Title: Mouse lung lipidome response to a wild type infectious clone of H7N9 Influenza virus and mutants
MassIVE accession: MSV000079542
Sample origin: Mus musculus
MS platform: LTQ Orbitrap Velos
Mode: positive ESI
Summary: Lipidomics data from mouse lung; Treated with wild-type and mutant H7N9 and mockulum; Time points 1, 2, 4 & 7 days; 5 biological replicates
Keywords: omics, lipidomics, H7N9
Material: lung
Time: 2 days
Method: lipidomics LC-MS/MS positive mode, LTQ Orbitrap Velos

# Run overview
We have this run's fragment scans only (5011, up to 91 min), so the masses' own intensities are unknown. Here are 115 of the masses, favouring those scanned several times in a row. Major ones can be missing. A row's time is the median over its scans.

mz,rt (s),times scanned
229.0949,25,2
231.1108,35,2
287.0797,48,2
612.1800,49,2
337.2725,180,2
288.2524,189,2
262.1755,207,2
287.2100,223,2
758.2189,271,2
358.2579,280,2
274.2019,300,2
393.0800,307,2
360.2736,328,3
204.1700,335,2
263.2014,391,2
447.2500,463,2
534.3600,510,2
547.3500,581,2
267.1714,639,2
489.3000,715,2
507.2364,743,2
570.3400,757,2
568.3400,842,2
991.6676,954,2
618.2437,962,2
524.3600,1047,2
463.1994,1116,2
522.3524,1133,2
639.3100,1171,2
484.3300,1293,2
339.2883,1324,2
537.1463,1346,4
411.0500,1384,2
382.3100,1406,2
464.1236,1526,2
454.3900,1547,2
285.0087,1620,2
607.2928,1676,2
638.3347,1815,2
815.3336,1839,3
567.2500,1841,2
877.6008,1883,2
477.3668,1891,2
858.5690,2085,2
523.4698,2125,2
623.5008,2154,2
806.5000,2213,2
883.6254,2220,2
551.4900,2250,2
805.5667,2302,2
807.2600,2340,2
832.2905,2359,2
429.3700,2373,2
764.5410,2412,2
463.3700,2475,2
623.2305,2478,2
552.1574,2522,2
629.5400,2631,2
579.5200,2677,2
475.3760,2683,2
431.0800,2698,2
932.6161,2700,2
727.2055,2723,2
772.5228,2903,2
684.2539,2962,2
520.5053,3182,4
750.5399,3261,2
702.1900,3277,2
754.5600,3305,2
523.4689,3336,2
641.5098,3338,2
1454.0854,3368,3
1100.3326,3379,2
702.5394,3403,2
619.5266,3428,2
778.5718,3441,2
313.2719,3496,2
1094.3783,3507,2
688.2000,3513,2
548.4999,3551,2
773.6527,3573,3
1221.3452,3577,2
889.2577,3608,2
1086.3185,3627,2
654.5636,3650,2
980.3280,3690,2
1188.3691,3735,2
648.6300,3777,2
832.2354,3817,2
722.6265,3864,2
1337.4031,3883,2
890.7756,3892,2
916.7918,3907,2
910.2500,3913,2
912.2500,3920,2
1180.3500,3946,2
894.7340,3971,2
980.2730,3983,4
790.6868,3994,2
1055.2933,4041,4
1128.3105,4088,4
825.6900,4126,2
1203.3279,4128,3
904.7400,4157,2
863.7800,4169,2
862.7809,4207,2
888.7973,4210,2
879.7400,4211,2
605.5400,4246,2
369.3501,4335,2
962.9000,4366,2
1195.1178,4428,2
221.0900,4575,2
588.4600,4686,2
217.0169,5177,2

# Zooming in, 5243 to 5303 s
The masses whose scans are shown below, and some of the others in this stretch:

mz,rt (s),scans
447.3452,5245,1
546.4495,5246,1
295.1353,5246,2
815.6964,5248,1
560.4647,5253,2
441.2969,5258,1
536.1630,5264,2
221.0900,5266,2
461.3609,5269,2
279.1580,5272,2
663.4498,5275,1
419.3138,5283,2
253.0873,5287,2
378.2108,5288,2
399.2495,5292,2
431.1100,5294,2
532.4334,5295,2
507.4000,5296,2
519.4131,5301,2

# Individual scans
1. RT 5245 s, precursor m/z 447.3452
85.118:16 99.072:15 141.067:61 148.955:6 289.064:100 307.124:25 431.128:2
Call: Tentative composition C28H47O4+. This scan alone may not settle the call. Some main peaks are unassigned, so the spectrum may be mixed.

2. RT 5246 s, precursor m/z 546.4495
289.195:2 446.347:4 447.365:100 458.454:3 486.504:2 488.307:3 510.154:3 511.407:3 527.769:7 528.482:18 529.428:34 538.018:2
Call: Tentative composition C34H60NO4+.

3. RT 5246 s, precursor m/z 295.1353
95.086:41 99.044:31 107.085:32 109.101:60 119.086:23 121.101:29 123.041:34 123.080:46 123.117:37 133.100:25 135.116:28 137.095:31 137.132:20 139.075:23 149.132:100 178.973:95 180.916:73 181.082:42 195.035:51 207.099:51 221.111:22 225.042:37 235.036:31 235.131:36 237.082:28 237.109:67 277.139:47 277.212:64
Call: Likely siloxane background ion. This scan alone may not settle the call.

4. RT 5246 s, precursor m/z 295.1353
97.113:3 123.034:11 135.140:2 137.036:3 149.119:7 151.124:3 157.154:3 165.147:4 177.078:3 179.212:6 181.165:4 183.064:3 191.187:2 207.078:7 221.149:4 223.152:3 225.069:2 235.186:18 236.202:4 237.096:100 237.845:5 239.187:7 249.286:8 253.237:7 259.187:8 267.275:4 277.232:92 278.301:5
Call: Likely siloxane background ion. This scan alone may not settle the call.

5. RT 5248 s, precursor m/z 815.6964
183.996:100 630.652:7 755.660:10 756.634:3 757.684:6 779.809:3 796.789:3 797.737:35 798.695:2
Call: Tentative composition C47H96N2O6P+.

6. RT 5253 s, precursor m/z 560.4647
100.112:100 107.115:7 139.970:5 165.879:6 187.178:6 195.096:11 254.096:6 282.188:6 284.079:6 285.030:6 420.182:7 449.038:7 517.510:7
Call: Tentative composition C35H62NO4+.
Fragment ions:
  100.112 C6H14N+

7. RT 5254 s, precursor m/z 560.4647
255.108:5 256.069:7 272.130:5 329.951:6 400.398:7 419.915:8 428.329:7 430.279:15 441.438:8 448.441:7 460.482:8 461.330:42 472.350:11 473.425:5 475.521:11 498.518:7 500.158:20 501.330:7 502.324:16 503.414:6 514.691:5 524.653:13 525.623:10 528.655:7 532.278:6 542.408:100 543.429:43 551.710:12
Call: Tentative composition C35H62NO4+. This scan alone may not settle the call. Some main peaks are unassigned, so the spectrum may be mixed.

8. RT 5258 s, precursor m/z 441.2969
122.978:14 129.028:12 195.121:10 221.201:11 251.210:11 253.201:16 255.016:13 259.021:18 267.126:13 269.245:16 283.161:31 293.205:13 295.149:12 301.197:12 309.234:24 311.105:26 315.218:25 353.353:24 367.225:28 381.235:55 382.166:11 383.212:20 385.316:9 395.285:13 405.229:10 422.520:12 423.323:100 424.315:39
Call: Tentative composition C26H42NaO4+. Another ion of the same compound would help confirm this. Some main peaks are unassigned, so the spectrum may be mixed.

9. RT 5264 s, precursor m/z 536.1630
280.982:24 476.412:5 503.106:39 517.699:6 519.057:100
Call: Likely siloxane background ion. This scan alone may not settle the call.

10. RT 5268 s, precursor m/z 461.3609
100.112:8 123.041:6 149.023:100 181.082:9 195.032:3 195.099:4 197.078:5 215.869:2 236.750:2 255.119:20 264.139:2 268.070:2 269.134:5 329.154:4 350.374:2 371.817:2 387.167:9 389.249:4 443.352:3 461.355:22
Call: Ion C29H49O4+, likely [M+H]+ of C29H48O4; structure open. Likely class: Benzene and substituted derivatives. This scan alone may not settle the call.
Fragment ions:
  149.023 C8H5O3+
Possible structures for C29H48O4 [M+H]+ (probability):
  1-O-decyl 2-O-undecyl benzene-1,2-dicarboxylate, CCCCCCCCCCCOC(=O)c1ccccc1C(=O)OCCCCCCCCCC, p=0.13
  2-henicosoxycarbonylbenzoic acid, CCCCCCCCCCCCCCCCCCCCCOC(=O)c1ccccc1C(=O)O, p=0.08
  none of these, p=0.79

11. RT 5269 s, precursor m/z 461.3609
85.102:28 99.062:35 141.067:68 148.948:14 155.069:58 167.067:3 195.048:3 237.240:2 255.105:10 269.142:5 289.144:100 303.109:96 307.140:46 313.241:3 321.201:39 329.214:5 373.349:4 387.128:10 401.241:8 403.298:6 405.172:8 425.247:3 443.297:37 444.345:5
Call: The ion is C29H49O4+. This scan alone may not settle the call. Some main peaks are unassigned, so the spectrum may be mixed.

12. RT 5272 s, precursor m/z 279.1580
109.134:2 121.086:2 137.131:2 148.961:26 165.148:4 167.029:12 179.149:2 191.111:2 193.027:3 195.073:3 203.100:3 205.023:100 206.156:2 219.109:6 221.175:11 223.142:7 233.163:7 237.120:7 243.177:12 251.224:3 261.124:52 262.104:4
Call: The ion is C16H23O4+. This scan alone may not settle the call. Some main peaks are unassigned, so the spectrum may be mixed.

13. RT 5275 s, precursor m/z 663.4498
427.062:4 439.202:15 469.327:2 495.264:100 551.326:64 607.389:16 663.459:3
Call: Likely Tris(2,4-di-tert-butylphenyl)phosphate, CC(C)(C)c1ccc(OP(=O)(Oc2ccc(C(C)(C)C)cc2C(C)(C)C)Oc2ccc(C(C)(C)C)cc2C(C)(C)C)c(C(C)(C)C)c1 (C42H63O4P, [M+H]+). Likely class: Organic phosphoric acids and derivatives.
Fragment ions:
  439.202 C26H32O4P+
  495.264 C30H40O4P+
  551.326 C34H48O4P+
  607.389 C38H56O4P+ (C4H8 lost)
  663.459 C42H64O4P+ (precursor)
Possible structures for C42H63O4P [M+H]+ (probability):
  Tris(2,4-di-tert-butylphenyl)phosphate, CC(C)(C)c1ccc(OP(=O)(Oc2ccc(C(C)(C)C)cc2C(C)(C)C)Oc2ccc(C(C)(C)C)cc2C(C)(C)C)c(C(C)(C)C)c1, p=0.80
  tris(3,5-ditert-butylphenyl) phosphate, CC(C)(C)c1cc(OP(=O)(Oc2cc(C(C)(C)C)cc(C(C)(C)C)c2)Oc2cc(C(C)(C)C)cc(C(C)(C)C)c2)cc(C(C)(C)C)c1, p=0.04
  none of these, p=0.16

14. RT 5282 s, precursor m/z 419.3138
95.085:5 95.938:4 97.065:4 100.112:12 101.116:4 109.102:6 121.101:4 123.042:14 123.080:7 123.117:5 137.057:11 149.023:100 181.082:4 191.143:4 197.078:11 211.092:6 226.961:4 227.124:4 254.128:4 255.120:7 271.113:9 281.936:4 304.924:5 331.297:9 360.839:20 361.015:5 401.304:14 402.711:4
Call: Ion C26H43O4+, likely [M+H]+ of C26H42O4; structure open. Likely class: Benzene and substituted derivatives.
Fragment ions:
  95.085 C7H11+
  109.102 C8H13+
  123.080 C8H11O+
  123.117 C9H15+
  149.023 C8H5O3+
  331.297 C23H39O+ (C3H4O3 lost)
  401.304 C26H41O3+ (H2O lost)

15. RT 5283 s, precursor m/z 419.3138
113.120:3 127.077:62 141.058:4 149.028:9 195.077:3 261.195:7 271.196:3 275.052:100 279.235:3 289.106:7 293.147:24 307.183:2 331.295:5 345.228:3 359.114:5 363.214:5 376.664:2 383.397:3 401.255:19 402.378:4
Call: Tentative composition C26H43O4+. This scan alone may not settle the call. Some main peaks are unassigned, so the spectrum may be mixed.

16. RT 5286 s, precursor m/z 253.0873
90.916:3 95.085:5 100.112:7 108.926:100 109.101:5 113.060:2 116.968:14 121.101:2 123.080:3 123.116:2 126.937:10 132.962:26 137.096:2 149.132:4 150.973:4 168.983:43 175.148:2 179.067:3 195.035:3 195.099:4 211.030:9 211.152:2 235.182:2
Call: By mass alone: 109.101 C8H13+.

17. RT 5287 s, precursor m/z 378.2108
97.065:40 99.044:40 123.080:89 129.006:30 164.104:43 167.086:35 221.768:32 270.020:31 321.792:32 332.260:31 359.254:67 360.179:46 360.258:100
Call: Tentative composition C17H32NO8+. The call may need more than this one scan.

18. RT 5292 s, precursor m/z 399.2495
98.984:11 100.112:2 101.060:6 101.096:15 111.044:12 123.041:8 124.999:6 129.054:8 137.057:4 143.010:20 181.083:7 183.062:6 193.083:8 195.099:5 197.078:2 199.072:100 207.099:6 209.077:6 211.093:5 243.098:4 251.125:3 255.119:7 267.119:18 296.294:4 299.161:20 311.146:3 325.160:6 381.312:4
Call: Likely Tri(butoxyethyl)phosphate, CCCCOCCOP(=O)(OCCOCCCC)OCCOCCCC or a close isomer (C18H39O7P, [M+H]+). Likely class: Organic phosphoric acids and derivatives.
Fragment ions:
  98.984 H4O4P+
  101.060 C5H9O2+
  101.096 C6H13O+
  111.044 C6H7O2+
  124.999 C2H6O4P+
  129.054 C6H9O3+
  143.010 C2H8O5P+
  199.072 C6H16O5P+
  299.161 C12H28O6P+
Possible structures for C18H39O7P [M+H]+ (probability):
  Tri(butoxyethyl)phosphate, CCCCOCCOP(=O)(OCCOCCCC)OCCOCCCC, p=0.44
  none of these, p=0.56

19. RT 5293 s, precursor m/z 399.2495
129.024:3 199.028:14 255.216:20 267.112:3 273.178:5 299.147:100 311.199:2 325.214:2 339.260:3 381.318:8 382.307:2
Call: The ion is C18H40O7P+. This scan alone may not settle the call. Some main peaks are unassigned, so the spectrum may be mixed.

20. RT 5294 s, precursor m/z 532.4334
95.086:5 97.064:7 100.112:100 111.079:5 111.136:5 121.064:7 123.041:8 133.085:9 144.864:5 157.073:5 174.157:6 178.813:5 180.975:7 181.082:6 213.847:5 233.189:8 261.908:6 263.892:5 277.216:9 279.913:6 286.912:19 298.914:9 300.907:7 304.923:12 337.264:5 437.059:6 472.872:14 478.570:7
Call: Tentative formulas, best first: C33H58NO4+ 0.27. By mass alone: 121.064 C8H9O+, 100.112 C6H14N+, 95.086 C7H11+.

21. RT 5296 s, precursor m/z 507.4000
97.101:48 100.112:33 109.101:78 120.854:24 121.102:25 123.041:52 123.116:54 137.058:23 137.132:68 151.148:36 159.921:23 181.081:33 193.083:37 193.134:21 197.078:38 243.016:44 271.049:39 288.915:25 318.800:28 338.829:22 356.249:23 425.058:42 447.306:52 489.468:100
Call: By mass alone: 151.148 C11H19+, 137.132 C10H17+, 123.116 C9H15+, 109.101 C8H13+, 100.112 C6H14N+, 97.101 C7H13+.

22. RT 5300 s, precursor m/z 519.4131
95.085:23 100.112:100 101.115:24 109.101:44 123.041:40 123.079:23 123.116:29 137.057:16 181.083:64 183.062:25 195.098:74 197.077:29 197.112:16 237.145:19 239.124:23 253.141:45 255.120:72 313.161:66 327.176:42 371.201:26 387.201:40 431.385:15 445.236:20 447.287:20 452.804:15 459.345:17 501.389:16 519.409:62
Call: By mass alone: 123.116 C9H15+, 109.101 C8H13+, 100.112 C6H14N+, 95.085 C7H11+.

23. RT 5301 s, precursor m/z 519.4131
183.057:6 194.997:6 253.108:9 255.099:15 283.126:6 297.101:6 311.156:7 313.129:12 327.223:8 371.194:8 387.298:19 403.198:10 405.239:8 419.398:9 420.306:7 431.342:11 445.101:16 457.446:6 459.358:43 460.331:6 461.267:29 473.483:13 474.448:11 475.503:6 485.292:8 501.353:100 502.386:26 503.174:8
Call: Tentative composition C31H55N2O4+.

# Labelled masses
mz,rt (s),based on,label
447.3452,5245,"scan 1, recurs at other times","tentatively C28H47O4+ (the spectrum may be mixed) (perhaps background, or a peak's tail)"
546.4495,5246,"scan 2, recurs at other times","tentatively C34H60NO4+ (perhaps background, or a peak's tail)"
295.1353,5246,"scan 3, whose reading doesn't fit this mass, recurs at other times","not assigned (perhaps background, or a peak's tail)"
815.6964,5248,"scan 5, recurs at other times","tentatively C47H96N2O6P+ (perhaps background, or a peak's tail)"
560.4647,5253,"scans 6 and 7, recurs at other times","tentatively C35H62NO4+ (perhaps background, or a peak's tail)"
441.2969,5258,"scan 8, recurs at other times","tentatively C26H42NaO4+ (the spectrum may be mixed) (perhaps background, or a peak's tail)"
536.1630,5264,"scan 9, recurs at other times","probably a siloxane background ion (perhaps background, or a peak's tail)"
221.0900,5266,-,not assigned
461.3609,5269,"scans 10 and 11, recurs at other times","probably C29H48O4 [M+H]+ (perhaps background, or a peak's tail)"
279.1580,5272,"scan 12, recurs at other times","probably C16H23O4+ (the spectrum may be mixed) (perhaps background, or a peak's tail)"
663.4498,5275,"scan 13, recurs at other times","likely Tris(2,4-di-tert-butylphenyl)phosphate, C42H63O4P [M+H]+, usually a lab contaminant (perhaps background, or a peak's tail)"
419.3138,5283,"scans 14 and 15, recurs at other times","probably C26H42O4 [M+H]+ (perhaps background, or a peak's tail)"
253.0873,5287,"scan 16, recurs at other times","not assigned (perhaps background, or a peak's tail)"
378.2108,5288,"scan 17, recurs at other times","tentatively C17H32NO8+ (perhaps background, or a peak's tail)"
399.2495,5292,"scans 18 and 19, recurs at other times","likely Tri(butoxyethyl)phosphate or an isomer, C18H39O7P [M+H]+, usually a lab contaminant (perhaps background, or a peak's tail)"
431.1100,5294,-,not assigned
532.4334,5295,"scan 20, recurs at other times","not assigned (perhaps background, or a peak's tail)"
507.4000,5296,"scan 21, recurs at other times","not assigned (perhaps background, or a peak's tail)"
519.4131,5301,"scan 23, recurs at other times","tentatively C31H55N2O4+ (perhaps background, or a peak's tail)"